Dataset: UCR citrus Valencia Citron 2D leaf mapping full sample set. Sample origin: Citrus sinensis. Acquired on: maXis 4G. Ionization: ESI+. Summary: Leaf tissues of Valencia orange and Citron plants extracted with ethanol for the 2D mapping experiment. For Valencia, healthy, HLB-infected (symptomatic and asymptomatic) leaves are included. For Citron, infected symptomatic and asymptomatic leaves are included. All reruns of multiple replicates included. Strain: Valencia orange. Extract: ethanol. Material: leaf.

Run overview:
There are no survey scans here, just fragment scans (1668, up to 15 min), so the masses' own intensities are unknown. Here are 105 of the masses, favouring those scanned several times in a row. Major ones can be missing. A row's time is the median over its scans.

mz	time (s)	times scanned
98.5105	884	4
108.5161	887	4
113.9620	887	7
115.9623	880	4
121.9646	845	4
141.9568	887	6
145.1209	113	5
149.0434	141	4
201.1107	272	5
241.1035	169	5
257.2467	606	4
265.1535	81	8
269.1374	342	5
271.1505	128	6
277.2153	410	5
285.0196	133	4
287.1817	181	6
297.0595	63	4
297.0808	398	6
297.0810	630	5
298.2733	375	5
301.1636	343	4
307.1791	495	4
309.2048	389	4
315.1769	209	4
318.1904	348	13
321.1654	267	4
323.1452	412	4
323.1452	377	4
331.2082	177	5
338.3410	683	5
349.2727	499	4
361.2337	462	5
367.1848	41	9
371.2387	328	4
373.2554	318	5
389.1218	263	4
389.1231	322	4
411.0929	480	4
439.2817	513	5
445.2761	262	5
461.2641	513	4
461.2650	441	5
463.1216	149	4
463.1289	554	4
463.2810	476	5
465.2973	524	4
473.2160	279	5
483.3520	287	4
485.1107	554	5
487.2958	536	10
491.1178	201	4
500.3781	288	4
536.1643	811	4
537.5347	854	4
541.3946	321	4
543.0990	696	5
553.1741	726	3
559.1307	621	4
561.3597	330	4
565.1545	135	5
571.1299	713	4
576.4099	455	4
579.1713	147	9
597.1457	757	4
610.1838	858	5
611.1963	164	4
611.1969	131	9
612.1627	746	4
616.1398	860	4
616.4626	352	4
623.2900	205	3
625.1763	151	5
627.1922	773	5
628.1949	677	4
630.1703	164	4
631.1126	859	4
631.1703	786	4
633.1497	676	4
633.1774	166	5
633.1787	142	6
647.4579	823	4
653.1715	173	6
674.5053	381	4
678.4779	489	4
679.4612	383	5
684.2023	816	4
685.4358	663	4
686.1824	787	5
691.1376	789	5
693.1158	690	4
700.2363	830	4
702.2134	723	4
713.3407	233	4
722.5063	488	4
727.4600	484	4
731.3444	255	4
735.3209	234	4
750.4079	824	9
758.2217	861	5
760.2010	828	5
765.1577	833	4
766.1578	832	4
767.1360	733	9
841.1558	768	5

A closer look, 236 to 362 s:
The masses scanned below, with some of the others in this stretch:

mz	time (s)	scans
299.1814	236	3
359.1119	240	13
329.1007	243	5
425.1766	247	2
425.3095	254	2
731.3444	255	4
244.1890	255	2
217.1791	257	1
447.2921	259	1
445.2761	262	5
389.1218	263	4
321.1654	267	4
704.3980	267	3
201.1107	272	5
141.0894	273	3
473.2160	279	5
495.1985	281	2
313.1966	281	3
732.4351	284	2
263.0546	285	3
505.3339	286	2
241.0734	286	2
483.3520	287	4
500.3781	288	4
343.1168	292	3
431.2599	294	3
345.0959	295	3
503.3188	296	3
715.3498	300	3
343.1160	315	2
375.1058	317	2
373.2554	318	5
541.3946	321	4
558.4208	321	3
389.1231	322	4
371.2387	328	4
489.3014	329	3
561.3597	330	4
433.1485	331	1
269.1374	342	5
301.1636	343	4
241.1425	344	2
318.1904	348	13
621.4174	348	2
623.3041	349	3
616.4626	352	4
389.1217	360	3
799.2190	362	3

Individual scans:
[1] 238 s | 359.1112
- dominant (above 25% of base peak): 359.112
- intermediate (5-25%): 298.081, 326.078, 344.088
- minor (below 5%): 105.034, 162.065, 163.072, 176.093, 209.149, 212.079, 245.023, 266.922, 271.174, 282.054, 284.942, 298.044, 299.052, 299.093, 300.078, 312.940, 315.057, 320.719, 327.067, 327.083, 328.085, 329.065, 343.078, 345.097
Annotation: C19H19O7+; most likely C19H18O7 as [M+H]+. No structure assigned.
Chance of each structure for C19H18O7 [M+H]+: 3'-Hydroxy-4',5',7,8-tetramethoxyflavone, COc1cc(-c2cc(=O)c3ccc(OC)c(OC)c3o2)cc(O)c1OC (9%); 4-(3-hydroxy-4-methoxyphenyl)-5,6,7-trimethoxychromen-2-one, COc1ccc(-c2cc(=O)oc3cc(OC)c(OC)c(OC)c23)cc1O (8%); 8-Hydroxy-5,7,3',4'-tetramethoxy-4-phenylcoumarin, COc1ccc(-c2cc(=O)oc3c(O)c(OC)cc(OC)c23)cc1OC (5%); Belamcandin, COc1ccc(-c2coc3cc(OC)c(OC)c(O)c3c2=O)cc1OC (4%); not listed (74%)
Peak assignments: 359.112 C19H19O7+ precursor; 345.097 C18H17O7+ (CH2 lost); 343.078 C18H15O7+ (CH4 lost); 329.065 C17H13O7+ (C2H6 lost); 299.093 C17H15O5+ (C2H4O2 lost); 299.052 C16H11O6+ (C3H8O lost); 105.034 C7H5O+

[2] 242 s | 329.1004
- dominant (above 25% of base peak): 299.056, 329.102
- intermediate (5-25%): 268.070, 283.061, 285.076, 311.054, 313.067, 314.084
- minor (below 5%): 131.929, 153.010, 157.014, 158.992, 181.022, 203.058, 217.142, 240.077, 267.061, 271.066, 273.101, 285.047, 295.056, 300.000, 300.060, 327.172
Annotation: C18H17O6+; most likely C18H16O6 as [M+H]+. No structure assigned.

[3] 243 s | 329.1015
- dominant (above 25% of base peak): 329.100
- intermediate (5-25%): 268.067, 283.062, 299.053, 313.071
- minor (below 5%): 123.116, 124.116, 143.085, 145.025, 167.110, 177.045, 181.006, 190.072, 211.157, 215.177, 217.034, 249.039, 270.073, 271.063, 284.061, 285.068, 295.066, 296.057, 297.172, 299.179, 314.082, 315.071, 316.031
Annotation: C18H17O6+; most likely C18H16O6 as [M+H]+. No structure assigned.

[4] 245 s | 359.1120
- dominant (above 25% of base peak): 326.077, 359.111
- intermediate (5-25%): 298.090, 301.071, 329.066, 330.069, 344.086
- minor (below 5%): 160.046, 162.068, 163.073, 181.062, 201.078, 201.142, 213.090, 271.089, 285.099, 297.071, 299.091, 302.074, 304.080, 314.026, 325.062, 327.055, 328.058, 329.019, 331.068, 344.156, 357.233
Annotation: C19H19O7+; most likely C19H18O7 as [M+H]+. No structure assigned.
Chance of each structure for C19H18O7 [M+H]+: 8-C-Methyl-6-hydroxykaempferol 3,6,7-trimethyl ether, COc1c(OC)c(O)c2c(=O)c(OC)c(-c3ccc(O)cc3)oc2c1C (6%); 8-hydroxy-3-methoxy-2-(3,4,5-trimethoxyphenyl)chromen-4-one, COc1cc(-c2oc3c(O)cccc3c(=O)c2OC)cc(OC)c1OC (4%); not listed (90%)
Peak assignments: 359.111 C19H19O7+ precursor; 329.066 C17H13O7+ (C2H6 lost); 301.071 C16H13O6+ (C3H6O lost); 213.090 C14H13O2+

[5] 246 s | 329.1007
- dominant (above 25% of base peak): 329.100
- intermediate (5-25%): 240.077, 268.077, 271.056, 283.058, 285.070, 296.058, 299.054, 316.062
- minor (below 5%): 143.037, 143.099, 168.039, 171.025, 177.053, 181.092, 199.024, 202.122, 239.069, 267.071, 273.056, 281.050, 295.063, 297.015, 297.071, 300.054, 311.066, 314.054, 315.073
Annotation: C18H17O6+; most likely C18H16O6 as [M+H]+. No structure assigned.

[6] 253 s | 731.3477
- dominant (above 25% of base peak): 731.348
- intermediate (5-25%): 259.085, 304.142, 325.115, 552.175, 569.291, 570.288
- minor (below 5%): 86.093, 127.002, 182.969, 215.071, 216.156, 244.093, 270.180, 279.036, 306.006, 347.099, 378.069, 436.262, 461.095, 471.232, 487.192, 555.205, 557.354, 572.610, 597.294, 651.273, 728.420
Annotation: Losses from the precursor: C6H10O5 to 569.291. Low-mass fragments fit 127.002 C5H3O4+.

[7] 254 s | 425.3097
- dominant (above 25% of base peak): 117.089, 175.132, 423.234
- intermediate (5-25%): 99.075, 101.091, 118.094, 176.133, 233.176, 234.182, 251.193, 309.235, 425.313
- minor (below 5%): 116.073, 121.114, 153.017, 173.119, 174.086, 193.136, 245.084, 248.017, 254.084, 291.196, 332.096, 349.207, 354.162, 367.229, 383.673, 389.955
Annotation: [M+H]+ of C21H44O8, probably PPG (7), CC(O)COC(C)COC(C)COC(C)COC(C)COC(C)COC(C)CO. Likely class: Organooxygen compounds.
Chance of each structure for C21H44O8 [M+H]+: PPG (7), CC(O)COC(C)COC(C)COC(C)COC(C)COC(C)COC(C)CO (83%); CC(O)COCC(C)OCC(C)OCC(C)OCC(C)OCC(C)OCC(C)O (7%); not listed (10%)
Peak assignments: 425.313 C21H45O8+ precursor; 233.176 C12H25O4+; 175.132 C9H19O3+; 117.089 C6H13O2+

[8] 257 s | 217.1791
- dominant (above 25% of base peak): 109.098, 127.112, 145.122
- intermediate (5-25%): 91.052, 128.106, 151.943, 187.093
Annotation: C12H25O3+; most likely C12H24O3 as [M+H]+. No structure assigned. Some main peaks are unassigned, so the spectrum may be mixed.

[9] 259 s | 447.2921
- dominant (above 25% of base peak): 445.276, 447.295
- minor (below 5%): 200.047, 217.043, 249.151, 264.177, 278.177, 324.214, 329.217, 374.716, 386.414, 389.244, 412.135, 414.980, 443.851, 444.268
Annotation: Appears at about the same time as scan 7, and the two masses fit one molecule, C21H44O8, as [M+H]+ there and [M+Na]+ here. So this ion is probably C21H44NaO8+.

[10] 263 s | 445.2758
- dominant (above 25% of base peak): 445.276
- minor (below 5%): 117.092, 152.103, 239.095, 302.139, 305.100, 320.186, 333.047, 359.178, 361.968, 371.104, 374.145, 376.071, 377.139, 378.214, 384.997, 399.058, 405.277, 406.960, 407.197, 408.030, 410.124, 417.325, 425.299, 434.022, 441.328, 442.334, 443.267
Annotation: Ion formula probably C21H42NaO8+. Another ion of the same compound would help confirm this.

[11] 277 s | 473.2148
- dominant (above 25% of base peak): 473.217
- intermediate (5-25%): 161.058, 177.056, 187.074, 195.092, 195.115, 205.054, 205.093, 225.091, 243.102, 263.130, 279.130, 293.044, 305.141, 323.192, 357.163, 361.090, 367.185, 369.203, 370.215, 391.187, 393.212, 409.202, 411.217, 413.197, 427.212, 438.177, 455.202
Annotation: Ion formula probably C26H33O8+. A better scan would help confirm this.

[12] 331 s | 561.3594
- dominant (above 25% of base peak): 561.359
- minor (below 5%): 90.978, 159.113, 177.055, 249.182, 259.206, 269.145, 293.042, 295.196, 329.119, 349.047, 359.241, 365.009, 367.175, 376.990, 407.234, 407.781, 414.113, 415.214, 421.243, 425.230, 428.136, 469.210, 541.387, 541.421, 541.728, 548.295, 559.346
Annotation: Ion formula probably C27H54NaO10+. Another ion of the same compound would help confirm this.

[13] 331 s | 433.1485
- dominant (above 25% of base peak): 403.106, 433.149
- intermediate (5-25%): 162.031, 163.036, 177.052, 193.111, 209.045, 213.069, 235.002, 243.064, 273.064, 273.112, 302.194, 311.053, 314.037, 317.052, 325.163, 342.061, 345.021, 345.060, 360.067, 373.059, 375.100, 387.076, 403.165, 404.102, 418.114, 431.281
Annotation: Ion formula probably C22H25O9+.

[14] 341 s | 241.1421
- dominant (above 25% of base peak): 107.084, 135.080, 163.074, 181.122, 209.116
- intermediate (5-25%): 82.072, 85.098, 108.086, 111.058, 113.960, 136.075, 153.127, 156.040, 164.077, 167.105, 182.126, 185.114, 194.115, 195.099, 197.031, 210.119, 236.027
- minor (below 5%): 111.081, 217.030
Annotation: Ion formula probably C13H21O4+. A better scan would help confirm this.
Peak assignments: 209.116 C12H17O3+ (CH4O lost); 181.122 C11H17O2+ (C2H4O2 lost); 167.105 C10H15O2+ (C3H6O2 lost); 163.074 C10H11O2+; 153.127 C10H17O+ (C3H4O3 lost); 135.080 C9H11O+; 111.081 C7H11O+; 107.084 C8H11+

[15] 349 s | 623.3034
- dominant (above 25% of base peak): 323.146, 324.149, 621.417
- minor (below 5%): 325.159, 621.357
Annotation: Ion formula probably C30H48NaO12+.

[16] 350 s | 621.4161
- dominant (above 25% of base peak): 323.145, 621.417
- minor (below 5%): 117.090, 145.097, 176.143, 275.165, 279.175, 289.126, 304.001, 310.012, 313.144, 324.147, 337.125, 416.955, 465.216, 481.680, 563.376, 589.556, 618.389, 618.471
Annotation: Tentatively PPG (10), CC(O)COC(C)COC(C)COC(C)COC(C)COC(C)COC(C)COC(C)COC(C)COC(C)CO (C30H62O11, [M+Na]+). Another ion of the same compound would help confirm this.

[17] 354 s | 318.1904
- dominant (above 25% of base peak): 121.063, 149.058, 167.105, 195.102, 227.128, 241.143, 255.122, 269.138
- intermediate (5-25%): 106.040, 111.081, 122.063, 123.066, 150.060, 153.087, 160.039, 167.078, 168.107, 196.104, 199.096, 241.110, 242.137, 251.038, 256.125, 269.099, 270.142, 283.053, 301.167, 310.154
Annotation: C15H28NO6+; most likely C15H24O6 as [M+NH4]+. No structure assigned.
Peak assignments: 269.138 C14H21O5+; 255.122 C13H19O5+; 242.137 C12H20NO4+ (C3H8O2 lost); 241.143 C13H21O4+ (C2H7NO2 lost); 227.128 C12H19O4+ (C3H9NO2 lost); 199.096 C10H15O4+; 167.105 C10H15O2+; 160.039 C9H6NO2+; 121.063 C8H9O+; 111.081 C7H11O+

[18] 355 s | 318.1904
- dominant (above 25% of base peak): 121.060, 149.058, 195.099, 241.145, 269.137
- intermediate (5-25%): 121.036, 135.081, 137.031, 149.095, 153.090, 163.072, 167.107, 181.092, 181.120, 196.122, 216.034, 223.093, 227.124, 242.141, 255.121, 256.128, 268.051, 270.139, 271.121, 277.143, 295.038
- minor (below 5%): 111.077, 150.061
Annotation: C15H28NO6+; most likely C15H24O6 as [M+NH4]+. No structure assigned. A better scan would help confirm this.
Peak assignments: 269.137 C14H21O5+; 255.121 C13H19O5+; 241.145 C13H21O4+ (C2H7NO2 lost); 167.107 C10H15O2+; 153.090 C9H13O2+; 149.095 C10H13O+; 149.058 C9H9O2+; 135.081 C9H11O+

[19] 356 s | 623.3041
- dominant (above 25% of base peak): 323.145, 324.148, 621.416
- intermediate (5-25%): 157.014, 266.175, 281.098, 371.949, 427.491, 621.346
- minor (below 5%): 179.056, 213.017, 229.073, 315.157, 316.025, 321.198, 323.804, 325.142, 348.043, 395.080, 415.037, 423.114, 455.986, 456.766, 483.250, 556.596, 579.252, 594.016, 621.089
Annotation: Elutes with scan 17, and together they fit one molecule, C15H24O6, as [M+NH4]+ there and [2M+Na]+ here. That would make the ion C30H48NaO12+.
Peak assignments: 281.098 C12H18NaO6+

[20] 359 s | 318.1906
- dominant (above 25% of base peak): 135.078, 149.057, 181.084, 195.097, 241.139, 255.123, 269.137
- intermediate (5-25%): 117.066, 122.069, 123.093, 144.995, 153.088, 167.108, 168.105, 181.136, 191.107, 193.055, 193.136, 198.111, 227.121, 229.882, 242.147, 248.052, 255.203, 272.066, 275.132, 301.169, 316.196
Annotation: The ion is C15H28NO6+. A better scan would help confirm this. Some main peaks are unassigned, so the spectrum may be mixed.

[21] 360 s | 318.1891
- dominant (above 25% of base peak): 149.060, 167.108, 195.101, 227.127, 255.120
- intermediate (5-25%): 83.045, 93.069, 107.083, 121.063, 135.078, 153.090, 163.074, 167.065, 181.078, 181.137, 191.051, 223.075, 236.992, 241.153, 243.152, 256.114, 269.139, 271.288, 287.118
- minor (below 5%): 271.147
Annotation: C15H28NO6+; most likely C15H24O6 as [M+NH4]+. No structure assigned. A better scan would help confirm this.
Peak assignments: 269.139 C14H21O5+; 255.120 C13H19O5+; 227.127 C12H19O4+ (C3H9NO2 lost); 163.074 C10H11O2+; 153.090 C9H13O2+; 149.060 C9H9O2+; 121.063 C8H9O+; 93.069 C7H9+

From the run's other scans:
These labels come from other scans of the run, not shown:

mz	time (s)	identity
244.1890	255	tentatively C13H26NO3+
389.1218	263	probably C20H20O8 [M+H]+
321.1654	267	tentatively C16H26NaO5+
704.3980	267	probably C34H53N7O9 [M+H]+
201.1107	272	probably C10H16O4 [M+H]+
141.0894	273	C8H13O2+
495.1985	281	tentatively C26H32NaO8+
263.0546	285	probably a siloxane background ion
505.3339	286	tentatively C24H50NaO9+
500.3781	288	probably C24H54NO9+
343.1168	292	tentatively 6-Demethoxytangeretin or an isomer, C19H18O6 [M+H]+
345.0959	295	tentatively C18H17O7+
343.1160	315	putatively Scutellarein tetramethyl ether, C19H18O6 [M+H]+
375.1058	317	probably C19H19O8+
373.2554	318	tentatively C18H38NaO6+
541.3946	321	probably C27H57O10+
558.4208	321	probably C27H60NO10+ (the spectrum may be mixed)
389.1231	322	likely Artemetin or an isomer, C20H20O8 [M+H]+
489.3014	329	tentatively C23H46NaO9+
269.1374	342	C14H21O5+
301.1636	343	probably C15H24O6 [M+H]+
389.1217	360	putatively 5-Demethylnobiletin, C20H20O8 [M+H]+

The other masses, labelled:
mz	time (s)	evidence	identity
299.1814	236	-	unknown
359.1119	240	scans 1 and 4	probably C19H18O7 [M+H]+
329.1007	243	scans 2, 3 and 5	probably C18H16O6 [M+H]+
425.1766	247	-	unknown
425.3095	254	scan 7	likely PPG (7), C21H44O8 [M+H]+, usually a lab contaminant
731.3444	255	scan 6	unknown
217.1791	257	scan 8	probably C12H24O3 [M+H]+ (the spectrum may be mixed)
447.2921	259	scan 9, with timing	probably [M+Na]+ of the molecule that gives 425.3095 (likely PPG (7)), usually a lab contaminant
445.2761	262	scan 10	tentatively C21H42NaO8+
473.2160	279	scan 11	tentatively C26H33O8+
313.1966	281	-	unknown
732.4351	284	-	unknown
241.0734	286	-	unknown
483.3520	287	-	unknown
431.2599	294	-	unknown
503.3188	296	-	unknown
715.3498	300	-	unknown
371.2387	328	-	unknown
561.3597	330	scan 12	tentatively C27H54NaO10+
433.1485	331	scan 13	tentatively C22H25O9+
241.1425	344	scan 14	tentatively C13H21O4+
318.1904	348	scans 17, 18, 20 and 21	probably C15H24O6 [M+NH4]+
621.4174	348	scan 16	tentatively PPG (10), C30H62O11 [M+Na]+, usually a lab contaminant
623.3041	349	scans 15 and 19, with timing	probably [2M+Na]+ of the molecule that gives 318.1904 (C15H24O6)
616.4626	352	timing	probably [M+NH4]+ of the molecule that gives 621.4174 (tentatively PPG (10)), usually a lab contaminant
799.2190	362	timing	probably [2M+Na]+ of the molecule that gives 389.1217 (putatively 5-Demethylnobiletin)

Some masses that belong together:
- At 254 s, 2 masses probably come from one molecule, likely PPG (7) (C21H44O8), usually a lab contaminant: 425.3095 [M+H]+ and 447.2921 [M+Na]+.
- At 348 s, 2 masses probably come from one molecule, C15H24O6: 318.1904 [M+NH4]+ and 623.3041 [2M+Na]+.
- At 348 s, 2 masses probably come from one molecule, tentatively PPG (10) (C30H62O11), usually a lab contaminant: 621.4174 [M+Na]+ and 616.4626 [M+NH4]+.
- At 360 s, 2 masses probably come from one molecule, putatively 5-Demethylnobiletin (C20H20O8): 389.1217 [M+H]+ and 799.2190 [2M+Na]+.